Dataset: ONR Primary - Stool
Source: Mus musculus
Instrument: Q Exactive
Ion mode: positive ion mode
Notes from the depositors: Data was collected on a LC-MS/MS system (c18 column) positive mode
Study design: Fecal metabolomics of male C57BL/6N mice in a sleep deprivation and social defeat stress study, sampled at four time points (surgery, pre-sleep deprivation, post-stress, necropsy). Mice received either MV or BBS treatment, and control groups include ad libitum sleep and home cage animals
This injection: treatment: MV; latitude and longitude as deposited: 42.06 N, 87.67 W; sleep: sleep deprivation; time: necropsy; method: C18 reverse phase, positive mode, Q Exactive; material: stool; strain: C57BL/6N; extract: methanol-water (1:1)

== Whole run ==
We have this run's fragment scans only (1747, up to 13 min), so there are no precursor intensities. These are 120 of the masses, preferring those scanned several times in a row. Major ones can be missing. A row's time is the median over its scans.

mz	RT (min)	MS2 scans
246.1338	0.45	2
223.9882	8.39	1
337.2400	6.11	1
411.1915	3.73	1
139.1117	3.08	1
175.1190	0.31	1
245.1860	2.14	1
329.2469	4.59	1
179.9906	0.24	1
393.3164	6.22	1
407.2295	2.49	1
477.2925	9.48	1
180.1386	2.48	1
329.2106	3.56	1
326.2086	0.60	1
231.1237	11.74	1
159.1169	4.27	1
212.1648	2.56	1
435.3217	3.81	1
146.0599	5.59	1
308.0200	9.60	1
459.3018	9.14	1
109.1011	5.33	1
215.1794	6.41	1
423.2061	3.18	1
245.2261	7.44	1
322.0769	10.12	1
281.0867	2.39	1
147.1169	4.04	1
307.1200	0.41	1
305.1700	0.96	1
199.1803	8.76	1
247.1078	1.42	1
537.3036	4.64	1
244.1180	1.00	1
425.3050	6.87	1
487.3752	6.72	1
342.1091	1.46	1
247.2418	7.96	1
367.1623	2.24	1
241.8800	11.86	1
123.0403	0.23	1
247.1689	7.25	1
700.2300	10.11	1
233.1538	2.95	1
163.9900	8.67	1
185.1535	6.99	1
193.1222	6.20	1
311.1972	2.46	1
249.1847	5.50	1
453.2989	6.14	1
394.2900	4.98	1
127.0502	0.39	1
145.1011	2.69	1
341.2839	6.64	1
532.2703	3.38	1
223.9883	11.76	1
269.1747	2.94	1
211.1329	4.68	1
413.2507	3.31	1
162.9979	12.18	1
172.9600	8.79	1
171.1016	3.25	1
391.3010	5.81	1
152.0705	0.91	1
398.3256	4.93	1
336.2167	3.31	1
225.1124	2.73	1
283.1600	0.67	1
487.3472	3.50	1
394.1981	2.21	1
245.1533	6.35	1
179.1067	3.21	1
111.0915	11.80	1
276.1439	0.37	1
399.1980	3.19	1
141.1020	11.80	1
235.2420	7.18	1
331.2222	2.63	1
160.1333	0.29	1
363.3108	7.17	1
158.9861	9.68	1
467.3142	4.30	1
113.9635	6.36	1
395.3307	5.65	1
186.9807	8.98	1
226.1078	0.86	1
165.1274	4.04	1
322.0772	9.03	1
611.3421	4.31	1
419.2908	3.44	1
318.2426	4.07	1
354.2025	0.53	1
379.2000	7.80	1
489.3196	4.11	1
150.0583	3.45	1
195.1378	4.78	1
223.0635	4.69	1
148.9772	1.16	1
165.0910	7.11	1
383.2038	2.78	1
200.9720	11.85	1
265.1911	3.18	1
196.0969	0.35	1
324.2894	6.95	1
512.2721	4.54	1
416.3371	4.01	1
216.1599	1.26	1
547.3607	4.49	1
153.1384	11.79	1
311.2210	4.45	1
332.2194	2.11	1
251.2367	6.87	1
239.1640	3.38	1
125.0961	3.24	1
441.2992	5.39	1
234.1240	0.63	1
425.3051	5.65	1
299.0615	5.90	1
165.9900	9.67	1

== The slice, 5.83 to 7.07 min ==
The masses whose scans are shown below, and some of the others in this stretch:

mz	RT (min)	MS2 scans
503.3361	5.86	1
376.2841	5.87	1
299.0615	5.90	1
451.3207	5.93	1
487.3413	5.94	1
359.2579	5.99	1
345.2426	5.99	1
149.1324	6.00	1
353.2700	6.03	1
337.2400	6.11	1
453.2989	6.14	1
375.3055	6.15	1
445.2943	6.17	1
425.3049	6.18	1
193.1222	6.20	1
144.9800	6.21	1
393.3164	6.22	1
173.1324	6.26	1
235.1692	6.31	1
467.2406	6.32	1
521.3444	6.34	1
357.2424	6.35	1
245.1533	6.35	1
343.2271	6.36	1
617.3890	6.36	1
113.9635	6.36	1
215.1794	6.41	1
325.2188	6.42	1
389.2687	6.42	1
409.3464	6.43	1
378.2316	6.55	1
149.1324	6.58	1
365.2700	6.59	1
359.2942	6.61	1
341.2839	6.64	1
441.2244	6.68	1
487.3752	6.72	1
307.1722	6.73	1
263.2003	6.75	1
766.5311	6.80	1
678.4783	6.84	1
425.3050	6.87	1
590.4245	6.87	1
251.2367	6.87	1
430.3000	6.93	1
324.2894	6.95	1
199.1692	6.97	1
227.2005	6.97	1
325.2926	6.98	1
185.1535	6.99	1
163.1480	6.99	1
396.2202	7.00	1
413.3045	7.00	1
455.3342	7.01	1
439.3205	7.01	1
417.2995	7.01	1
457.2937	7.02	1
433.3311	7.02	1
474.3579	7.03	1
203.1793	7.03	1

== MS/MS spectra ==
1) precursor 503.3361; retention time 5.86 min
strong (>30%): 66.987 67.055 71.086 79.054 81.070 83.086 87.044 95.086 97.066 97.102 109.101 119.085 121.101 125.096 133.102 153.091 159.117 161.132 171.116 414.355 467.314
Ion formula probably C30H47O6+. Confidence 0.72.
Peaks:
- 67.055 = C5H7+
- 71.086 = C5H11+
- 79.054 = C6H7+
- 81.070 = C6H9+
- 83.086 = C6H11+
- 87.044 = C4H7O2+
- 95.086 = C7H11+
- 97.066 = C6H9O+
- 97.102 = C7H13+
- 109.101 = C8H13+
- 119.085 = C9H11+
- 121.101 = C9H13+
- 125.096 = C8H13O+
- 133.102 = C10H13+
- 153.091 = C9H13O2+
- 159.117 = C12H15+
- 171.116 = C13H15+
- 467.314 = C30H43O4+ loss of 2 H2O

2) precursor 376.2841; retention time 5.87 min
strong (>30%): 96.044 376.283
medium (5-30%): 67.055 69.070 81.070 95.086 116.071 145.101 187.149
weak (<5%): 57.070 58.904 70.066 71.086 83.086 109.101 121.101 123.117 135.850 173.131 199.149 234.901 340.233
Composition C23H38NO3+; not identified further. Confidence 0.99.
Peaks:
- 57.070 = C4H9+
- 67.055 = C5H7+
- 69.070 = C5H9+
- 70.066 = C4H8N+
- 71.086 = C5H11+
- 81.070 = C6H9+
- 83.086 = C6H11+
- 95.086 = C7H11+
- 96.044 = C5H6NO+
- 109.101 = C8H13+
- 116.071 = C5H10NO2+
- 121.101 = C9H13+
- 123.117 = C9H15+
- 145.101 = C11H13+
- 187.149 = C14H19+ loss of C9H19NO3
- 199.149 = C15H19+ loss of C8H19NO3
- 376.283 = precursor

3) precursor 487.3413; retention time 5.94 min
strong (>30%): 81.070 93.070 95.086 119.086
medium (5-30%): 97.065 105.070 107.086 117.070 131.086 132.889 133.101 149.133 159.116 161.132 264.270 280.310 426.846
Composition C30H47O5+; not identified further. Confidence 1.00. Class: Steroids and steroid derivatives.
Peaks:
- 81.070 = C6H9+
- 93.070 = C7H9+
- 95.086 = C7H11+
- 97.065 = C6H9O+
- 105.070 = C8H9+
- 107.086 = C8H11+
- 117.070 = C9H9+
- 119.086 = C9H11+
- 131.086 = C10H11+
- 133.101 = C10H13+
- 149.133 = C11H17+
- 159.116 = C12H15+
- 161.132 = C12H17+

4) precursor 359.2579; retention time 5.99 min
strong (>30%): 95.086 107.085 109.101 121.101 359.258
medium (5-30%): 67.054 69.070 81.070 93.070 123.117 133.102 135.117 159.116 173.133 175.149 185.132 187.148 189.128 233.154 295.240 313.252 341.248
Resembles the [M+H-H2O]+ spectrum of terpestacin (CC1=CCC2(C)C(=O)C(O)=C(C(C)CO)C2CC=C(C)C(O)CCC(C)=CCC1, m/z 385.2737); the precursor differs by -C2H2. That gives C23H35O3+. The link is tentative.
Peaks:
- 67.054 = C5H7+
- 69.070 = C5H9+
- 81.070 = C6H9+
- 93.070 = C7H9+
- 95.086 = C7H11+
- 107.085 = C8H11+
- 109.101 = C8H13+
- 121.101 = C9H13+
- 123.117 = C9H15+
- 133.102 = C10H13+
- 135.117 = C10H15+
- 159.116 = C12H15+
- 173.133 = C13H17+ loss of C10H18O3
- 175.149 = C13H19+ loss of C10H16O3
- 185.132 = C14H17+ loss of C9H18O3
- 187.148 = C14H19+ loss of C9H16O3
- 341.248 = C23H33O2+ loss of H2O
- 359.258 = precursor

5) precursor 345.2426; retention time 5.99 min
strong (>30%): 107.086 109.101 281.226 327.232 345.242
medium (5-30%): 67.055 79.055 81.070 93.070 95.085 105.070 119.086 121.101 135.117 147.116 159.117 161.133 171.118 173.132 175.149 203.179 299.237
Composition C22H33O3+; not identified further. Confidence 1.00.
Peaks:
- 67.055 = C5H7+
- 79.055 = C6H7+
- 81.070 = C6H9+
- 93.070 = C7H9+
- 95.085 = C7H11+
- 105.070 = C8H9+
- 107.086 = C8H11+
- 109.101 = C8H13+
- 119.086 = C9H11+
- 121.101 = C9H13+
- 135.117 = C10H15+
- 147.116 = C11H15+ loss of C11H18O3
- 159.117 = C12H15+ loss of C10H18O3
- 161.133 = C12H17+ loss of C10H16O3
- 173.132 = C13H17+ loss of C9H16O3
- 175.149 = C13H19+ loss of C9H14O3
- 203.179 = C15H23+ loss of C7H10O3
- 281.226 = C21H29+ loss of CH2O2 + H2O
- 299.237 = C21H31O+ loss of CH2O2
- 327.232 = C22H31O2+ loss of H2O
- 345.242 = precursor

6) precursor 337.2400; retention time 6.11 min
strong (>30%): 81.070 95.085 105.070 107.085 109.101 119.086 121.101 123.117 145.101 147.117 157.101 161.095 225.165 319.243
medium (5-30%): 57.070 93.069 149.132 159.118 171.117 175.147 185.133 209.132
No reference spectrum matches. Ranked ion formulas (unconfirmed): C17H37O4S+, score 0.11. Fragments with one fitting formula: 159.118 C12H15+, 149.132 C11H17+, 147.117 C11H15+, 145.101 C11H13+, 123.117 C9H15+, 121.101 C9H13+, 119.086 C9H11+, 109.101 C8H13+, 107.085 C8H11+, 105.070 C8H9+, 95.085 C7H11+, 93.069 C7H9+, 81.070 C6H9+, 57.070 C4H9+.

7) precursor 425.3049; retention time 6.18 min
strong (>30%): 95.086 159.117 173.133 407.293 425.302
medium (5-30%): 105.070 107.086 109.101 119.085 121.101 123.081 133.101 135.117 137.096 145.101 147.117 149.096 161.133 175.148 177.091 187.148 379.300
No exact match. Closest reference: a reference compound, CC1(C(=O)O)CCC2(C)CCC3(C)C(=C2C1)CC(=O)C1C2(C)CCC(=O)C(C)(C)C2CCC13C ([M+H]+ 469.3312), shifted by -44.0262 (-C2H4O). Formula C28H40O3, [M+H]+. Treat the relationship as a lead only.
Peaks:
- 95.086 = C7H11+
- 105.070 = C8H9+
- 107.086 = C8H11+
- 109.101 = C8H13+
- 119.085 = C9H11+
- 121.101 = C9H13+
- 123.081 = C8H11O+
- 133.101 = C10H13+
- 135.117 = C10H15+
- 137.096 = C9H13O+
- 145.101 = C11H13+
- 147.117 = C11H15+
- 149.096 = C10H13O+
- 159.117 = C12H15+
- 161.133 = C12H17+
- 173.133 = C13H17+
- 175.148 = C13H19+
- 187.148 = C14H19+
- 379.300 = C27H39O+ loss of CH2O2
- 407.293 = C28H39O2+ loss of H2O
- 425.302 = precursor

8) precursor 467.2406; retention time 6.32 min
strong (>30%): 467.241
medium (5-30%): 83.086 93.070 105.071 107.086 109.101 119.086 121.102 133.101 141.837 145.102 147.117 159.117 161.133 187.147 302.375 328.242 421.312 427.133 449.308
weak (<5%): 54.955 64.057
Ion formula probably C26H36NaO6+. This scan alone may not settle the call. Confidence 0.73.
Peaks:
- 83.086 = C6H11+
- 93.070 = C7H9+
- 105.071 = C8H9+
- 107.086 = C8H11+
- 109.101 = C8H13+
- 119.086 = C9H11+
- 121.102 = C9H13+
- 133.101 = C10H13+
- 145.102 = C11H13+
- 147.117 = C11H15+
- 159.117 = C12H15+
- 161.133 = C12H17+
- 467.241 = precursor

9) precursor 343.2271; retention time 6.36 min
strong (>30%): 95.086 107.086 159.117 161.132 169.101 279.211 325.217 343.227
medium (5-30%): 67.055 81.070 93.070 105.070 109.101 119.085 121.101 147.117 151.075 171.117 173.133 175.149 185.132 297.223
Composition C22H31O3+; not identified further. Confidence 0.99.
Possible structures for C22H32O4 [M+H-H2O]+ (probability):
- CC12CCC(O)CC1CCC1C2CCC2C(C3=CC(=O)OC3)CCC21O (0.18)
- CC12CCC3C4CCC(O)CC4CCC3C1(O)CCC2C1=CC(=O)OC1 (0.03)
- not listed (0.79)
Peaks:
- 67.055 = C5H7+
- 81.070 = C6H9+
- 93.070 = C7H9+
- 95.086 = C7H11+
- 105.070 = C8H9+
- 107.086 = C8H11+
- 109.101 = C8H13+
- 119.085 = C9H11+
- 121.101 = C9H13+
- 147.117 = C11H15+ loss of C11H16O3
- 151.075 = C9H11O2+ loss of C13H20O
- 159.117 = C12H15+ loss of C10H16O3
- 161.132 = C12H17+ loss of C10H14O3
- 169.101 = C13H13+ loss of C9H18O3
- 171.117 = C13H15+ loss of C9H16O3
- 173.133 = C13H17+ loss of C9H14O3
- 175.149 = C13H19+ loss of C9H12O3
- 185.132 = C14H17+ loss of C8H14O3
- 279.211 = C21H27+ loss of CH2O2 + H2O
- 297.223 = C21H29O+ loss of CH2O2
- 325.217 = C22H29O2+ loss of H2O
- 343.227 = precursor

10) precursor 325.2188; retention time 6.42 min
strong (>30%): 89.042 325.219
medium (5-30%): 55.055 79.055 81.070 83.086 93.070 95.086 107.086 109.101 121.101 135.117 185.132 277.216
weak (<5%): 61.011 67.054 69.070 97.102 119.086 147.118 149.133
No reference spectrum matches. Ranked ion formulas (unconfirmed): C19H33O2S+, score 0.81. Assuming C19H33O2S+: fragments: 277.216 C18H29O2+, 135.117 C10H15+, 121.101 C9H13+, 119.086 C9H11+, 109.101 C8H13+, 107.086 C8H11+, 97.102 C7H13+, 95.086 C7H11+, 93.070 C7H9+, 89.042 C4H9S+, 83.086 C6H11+, 81.070 C6H9+, 79.055 C6H7+, 69.070 C5H9+, 67.054 C5H7+, 61.011 C2H5S+, 55.055 C4H7+. Losses from the precursor: CH4S to 277.216.

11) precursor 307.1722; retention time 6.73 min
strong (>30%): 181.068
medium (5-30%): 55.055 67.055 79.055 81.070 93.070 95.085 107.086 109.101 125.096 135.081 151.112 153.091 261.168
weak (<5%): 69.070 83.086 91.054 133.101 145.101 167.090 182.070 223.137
Composition C18H27O2S+; not identified further. Confidence 0.96. Class: Organooxygen compounds.
Peaks:
- 55.055 = C4H7+
- 67.055 = C5H7+
- 69.070 = C5H9+
- 79.055 = C6H7+
- 81.070 = C6H9+
- 91.054 = C7H7+
- 93.070 = C7H9+
- 95.085 = C7H11+
- 107.086 = C8H11+
- 109.101 = C8H13+ loss of C10H14O2S
- 125.096 = C8H13O+ loss of C10H14OS
- 133.101 = C10H13+ loss of C8H14O2S
- 135.081 = C9H11O+ loss of C9H16OS
- 145.101 = C11H13+ loss of C7H14O2S
- 151.112 = C10H15O+ loss of C8H12OS
- 153.091 = C9H13O2+ loss of C9H14S
- 181.068 = C10H13OS+ loss of C8H14O
- 261.168 = C17H25S+ loss of CH2O2

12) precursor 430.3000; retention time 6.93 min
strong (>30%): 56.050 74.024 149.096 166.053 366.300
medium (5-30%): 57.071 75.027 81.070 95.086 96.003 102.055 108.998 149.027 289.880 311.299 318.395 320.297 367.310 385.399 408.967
Ion C23H44NO4S+, likely [M+H]+ of C23H43NO4S; structure open. Confidence 0.96. Class: Carboxylic acids and derivatives.
Peaks:
- 56.050 = C3H6N+
- 57.071 = C4H9+
- 74.024 = C2H4NO2+
- 75.027 = C3H7S+
- 81.070 = C6H9+
- 95.086 = C7H11+
- 102.055 = C4H8NO2+
- 149.027 = C5H9O3S+
- 149.096 = C10H13O+
- 166.053 = C5H12NO3S+
- 366.300 = C22H40NO3+ loss of CH4OS

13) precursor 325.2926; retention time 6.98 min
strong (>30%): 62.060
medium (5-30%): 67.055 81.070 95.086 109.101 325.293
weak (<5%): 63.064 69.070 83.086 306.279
Tentatively the lipid Cer 20:1;O2 (C20H39NO3, [M+H-H2O]+). The selected precursor is its M+1 isotope peak. Confidence 0.54.

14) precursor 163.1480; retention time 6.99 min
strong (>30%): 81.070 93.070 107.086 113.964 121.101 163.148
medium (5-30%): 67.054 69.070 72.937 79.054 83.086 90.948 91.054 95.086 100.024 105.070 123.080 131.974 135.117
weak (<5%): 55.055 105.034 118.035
Composition C12H19+; not identified further. Possibly formed in the source. Confidence 0.99.
Peaks:
- 67.054 = C5H7+ loss of C7H12
- 69.070 = C5H9+ loss of C7H10
- 79.054 = C6H7+ loss of C6H12
- 81.070 = C6H9+ loss of C6H10
- 83.086 = C6H11+ loss of C6H8
- 91.054 = C7H7+ loss of C5H12
- 93.070 = C7H9+ loss of C5H10
- 95.086 = C7H11+ loss of C5H8
- 105.070 = C8H9+ loss of C4H10
- 107.086 = C8H11+ loss of C4H8
- 121.101 = C9H13+ loss of C3H6
- 135.117 = C10H15+ loss of C2H4
- 163.148 = precursor

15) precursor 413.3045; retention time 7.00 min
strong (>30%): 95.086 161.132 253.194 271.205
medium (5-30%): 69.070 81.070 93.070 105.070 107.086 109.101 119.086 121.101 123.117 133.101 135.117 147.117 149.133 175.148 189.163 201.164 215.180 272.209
Composition C27H41O3+; not identified further. Confidence 1.00.
Peaks:
- 69.070 = C5H9+
- 81.070 = C6H9+
- 93.070 = C7H9+
- 95.086 = C7H11+
- 105.070 = C8H9+
- 107.086 = C8H11+
- 109.101 = C8H13+
- 119.086 = C9H11+
- 121.101 = C9H13+
- 123.117 = C9H15+
- 133.101 = C10H13+
- 135.117 = C10H15+
- 147.117 = C11H15+
- 149.133 = C11H17+
- 161.132 = C12H17+
- 175.148 = C13H19+
- 189.163 = C14H21+
- 201.164 = C15H21+
- 215.180 = C16H23+ loss of C11H18O3
- 253.194 = C19H25+ loss of C8H16O3
- 271.205 = C19H27O+ loss of C8H14O2

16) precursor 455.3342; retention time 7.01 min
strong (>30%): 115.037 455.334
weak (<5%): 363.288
Ion C24H48NaO6+, likely [M+Na]+ of C24H48O6; structure open. Confidence 1.00.
Peaks:
- 115.037 = C3H8NaO3+
- 455.334 = precursor

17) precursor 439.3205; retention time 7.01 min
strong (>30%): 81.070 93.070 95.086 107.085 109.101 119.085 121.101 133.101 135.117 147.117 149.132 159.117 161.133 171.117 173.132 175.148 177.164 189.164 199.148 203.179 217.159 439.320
Level 3: related to the [M+H]+ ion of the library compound, CC(=CCCC(C)C1CCC2(C)C3=CCC4C(C)(C)C(=O)CCC4(C)C3CCC12C)C(=O)O, with -CH4 (-16.0313 Da). That gives C29H42O3 ([M+H]+). The link is tentative.
Peaks:
- 81.070 = C6H9+
- 93.070 = C7H9+
- 95.086 = C7H11+
- 107.085 = C8H11+
- 109.101 = C8H13+
- 119.085 = C9H11+
- 121.101 = C9H13+
- 133.101 = C10H13+
- 135.117 = C10H15+
- 147.117 = C11H15+
- 149.132 = C11H17+
- 159.117 = C12H15+
- 161.133 = C12H17+
- 171.117 = C13H15+
- 173.132 = C13H17+
- 175.148 = C13H19+
- 189.164 = C14H21+
- 199.148 = C15H19+
- 203.179 = C15H23+
- 439.320 = precursor

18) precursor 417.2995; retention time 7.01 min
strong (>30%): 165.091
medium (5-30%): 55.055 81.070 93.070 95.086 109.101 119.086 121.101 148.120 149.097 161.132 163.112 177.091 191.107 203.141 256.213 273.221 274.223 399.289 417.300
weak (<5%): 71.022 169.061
Composition C26H41O4+; not identified further. Confidence 1.00. Class: Prenol lipids.
Peaks:
- 55.055 = C4H7+
- 81.070 = C6H9+
- 93.070 = C7H9+
- 95.086 = C7H11+
- 109.101 = C8H13+
- 119.086 = C9H11+
- 121.101 = C9H13+
- 149.097 = C10H13O+
- 161.132 = C12H17+
- 163.112 = C11H15O+
- 165.091 = C10H13O2+
- 177.091 = C11H13O2+
- 191.107 = C12H15O2+
- 273.221 = C19H29O+ loss of C7H12O3
- 399.289 = C26H39O3+ loss of H2O
- 417.300 = precursor

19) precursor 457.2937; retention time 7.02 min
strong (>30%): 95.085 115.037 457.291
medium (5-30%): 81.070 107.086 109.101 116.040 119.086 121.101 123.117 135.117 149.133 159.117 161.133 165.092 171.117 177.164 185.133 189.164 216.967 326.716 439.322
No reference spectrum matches. Formula: undetermined. Fragments with one fitting formula: 171.117 C13H15+, 165.092 C10H13O2+, 161.133 C12H17+, 159.117 C12H15+, 149.133 C11H17+, 135.117 C10H15+, 123.117 C9H15+, 121.101 C9H13+, 119.086 C9H11+, 109.101 C8H13+, 107.086 C8H11+, 95.085 C7H11+, 81.070 C6H9+.

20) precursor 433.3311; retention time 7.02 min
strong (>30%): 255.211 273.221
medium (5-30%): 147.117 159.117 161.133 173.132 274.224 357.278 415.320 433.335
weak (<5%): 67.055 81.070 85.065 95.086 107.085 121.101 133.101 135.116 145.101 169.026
Composition C27H45O4+; not identified further. Confidence 1.00.
Peaks:
- 85.065 = C5H9O+
- 147.117 = C11H15+
- 159.117 = C12H15+
- 161.133 = C12H17+
- 173.132 = C13H17+
- 255.211 = C19H27+ loss of C8H18O4
- 273.221 = C19H29O+ loss of C8H16O3
- 357.278 = C24H37O2+ loss of C3H8O2
- 415.320 = C27H43O3+ loss of H2O
- 433.335 = precursor

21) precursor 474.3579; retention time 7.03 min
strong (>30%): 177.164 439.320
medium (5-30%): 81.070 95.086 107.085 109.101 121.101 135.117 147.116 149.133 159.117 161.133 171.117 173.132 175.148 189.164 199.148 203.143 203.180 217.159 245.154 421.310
Composition C29H48NO4+; not identified further. Confidence 1.00.
Peaks:
- 81.070 = C6H9+
- 95.086 = C7H11+
- 107.085 = C8H11+
- 109.101 = C8H13+
- 121.101 = C9H13+
- 135.117 = C10H15+
- 147.116 = C11H15+
- 149.133 = C11H17+
- 159.117 = C12H15+
- 161.133 = C12H17+
- 171.117 = C13H15+
- 173.132 = C13H17+
- 175.148 = C13H19+
- 177.164 = C13H21+
- 189.164 = C14H21+
- 199.148 = C15H19+
- 203.143 = C14H19O+
- 203.180 = C15H23+
- 217.159 = C15H21O+
- 245.154 = C16H21O2+
- 421.310 = C29H41O2+ loss of 2 H2O + NH3
- 439.320 = C29H43O3+ loss of H2O + NH3

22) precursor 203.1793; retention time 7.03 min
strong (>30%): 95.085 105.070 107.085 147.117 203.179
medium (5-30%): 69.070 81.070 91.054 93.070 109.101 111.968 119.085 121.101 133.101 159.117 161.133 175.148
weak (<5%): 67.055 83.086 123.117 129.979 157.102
Composition C15H23+; not identified further. Confidence 1.00.
Peaks:
- 67.055 = C5H7+ loss of C10H16
- 69.070 = C5H9+ loss of C10H14
- 81.070 = C6H9+ loss of C9H14
- 83.086 = C6H11+ loss of C9H12
- 91.054 = C7H7+ loss of C8H16
- 93.070 = C7H9+ loss of C8H14
- 95.085 = C7H11+ loss of C8H12
- 105.070 = C8H9+ loss of C7H14
- 107.085 = C8H11+ loss of C7H12
- 109.101 = C8H13+ loss of C7H10
- 119.085 = C9H11+ loss of C6H12
- 121.101 = C9H13+ loss of C6H10
- 123.117 = C9H15+ loss of C6H8
- 133.101 = C10H13+ loss of C5H10
- 147.117 = C11H15+ loss of C4H8
- 159.117 = C12H15+ loss of C3H8
- 161.133 = C12H17+ loss of C3H6
- 175.148 = C13H19+ loss of C2H4
- 203.179 = precursor

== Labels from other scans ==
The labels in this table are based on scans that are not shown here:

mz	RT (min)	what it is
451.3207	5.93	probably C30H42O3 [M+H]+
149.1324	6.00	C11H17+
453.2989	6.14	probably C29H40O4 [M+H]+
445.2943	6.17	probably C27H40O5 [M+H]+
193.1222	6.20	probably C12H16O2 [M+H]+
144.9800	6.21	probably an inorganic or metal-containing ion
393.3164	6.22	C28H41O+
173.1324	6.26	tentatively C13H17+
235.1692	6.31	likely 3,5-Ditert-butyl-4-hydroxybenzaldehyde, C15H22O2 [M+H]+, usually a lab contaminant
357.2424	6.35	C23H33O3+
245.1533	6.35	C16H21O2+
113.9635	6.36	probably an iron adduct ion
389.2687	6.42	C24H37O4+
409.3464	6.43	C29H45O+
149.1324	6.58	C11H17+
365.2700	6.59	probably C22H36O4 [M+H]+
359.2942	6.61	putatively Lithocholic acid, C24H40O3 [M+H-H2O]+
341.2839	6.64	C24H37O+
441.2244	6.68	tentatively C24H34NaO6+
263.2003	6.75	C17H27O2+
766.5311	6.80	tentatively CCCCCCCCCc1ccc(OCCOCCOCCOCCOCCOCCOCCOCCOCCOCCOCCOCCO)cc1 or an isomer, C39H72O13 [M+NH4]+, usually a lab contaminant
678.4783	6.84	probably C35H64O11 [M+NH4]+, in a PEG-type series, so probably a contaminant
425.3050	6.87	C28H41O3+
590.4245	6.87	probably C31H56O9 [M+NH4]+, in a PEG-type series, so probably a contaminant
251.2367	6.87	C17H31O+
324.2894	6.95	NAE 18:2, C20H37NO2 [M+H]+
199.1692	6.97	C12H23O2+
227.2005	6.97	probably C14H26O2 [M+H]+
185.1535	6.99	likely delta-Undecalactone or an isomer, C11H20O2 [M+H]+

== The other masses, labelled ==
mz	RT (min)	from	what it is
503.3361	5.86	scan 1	tentatively C30H47O6+
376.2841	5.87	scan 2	C23H38NO3+
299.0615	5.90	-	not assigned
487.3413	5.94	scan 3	C30H47O5+
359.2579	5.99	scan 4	C23H35O3+
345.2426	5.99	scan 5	C22H33O3+
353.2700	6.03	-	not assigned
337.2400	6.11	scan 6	not assigned
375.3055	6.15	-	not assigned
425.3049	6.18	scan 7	probably C28H40O3 [M+H]+
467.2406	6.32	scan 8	tentatively C26H36NaO6+
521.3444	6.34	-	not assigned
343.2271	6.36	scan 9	C22H31O3+
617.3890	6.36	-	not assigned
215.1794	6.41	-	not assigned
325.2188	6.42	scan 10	not assigned
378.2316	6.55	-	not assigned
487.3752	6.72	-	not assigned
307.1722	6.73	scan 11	C18H27O2S+
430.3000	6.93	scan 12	probably C23H43NO4S [M+H]+
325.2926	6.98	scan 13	perhaps an isotope peak of C20H38NO2+
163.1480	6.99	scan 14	C12H19+
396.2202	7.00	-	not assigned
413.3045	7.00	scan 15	C27H41O3+
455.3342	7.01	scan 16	probably C24H48O6 [M+Na]+
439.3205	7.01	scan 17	probably C29H42O3 [M+H]+
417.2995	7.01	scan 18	C26H41O4+
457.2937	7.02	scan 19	not assigned
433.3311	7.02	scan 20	C27H45O4+
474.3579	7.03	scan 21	C29H48NO4+
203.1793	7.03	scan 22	C15H23+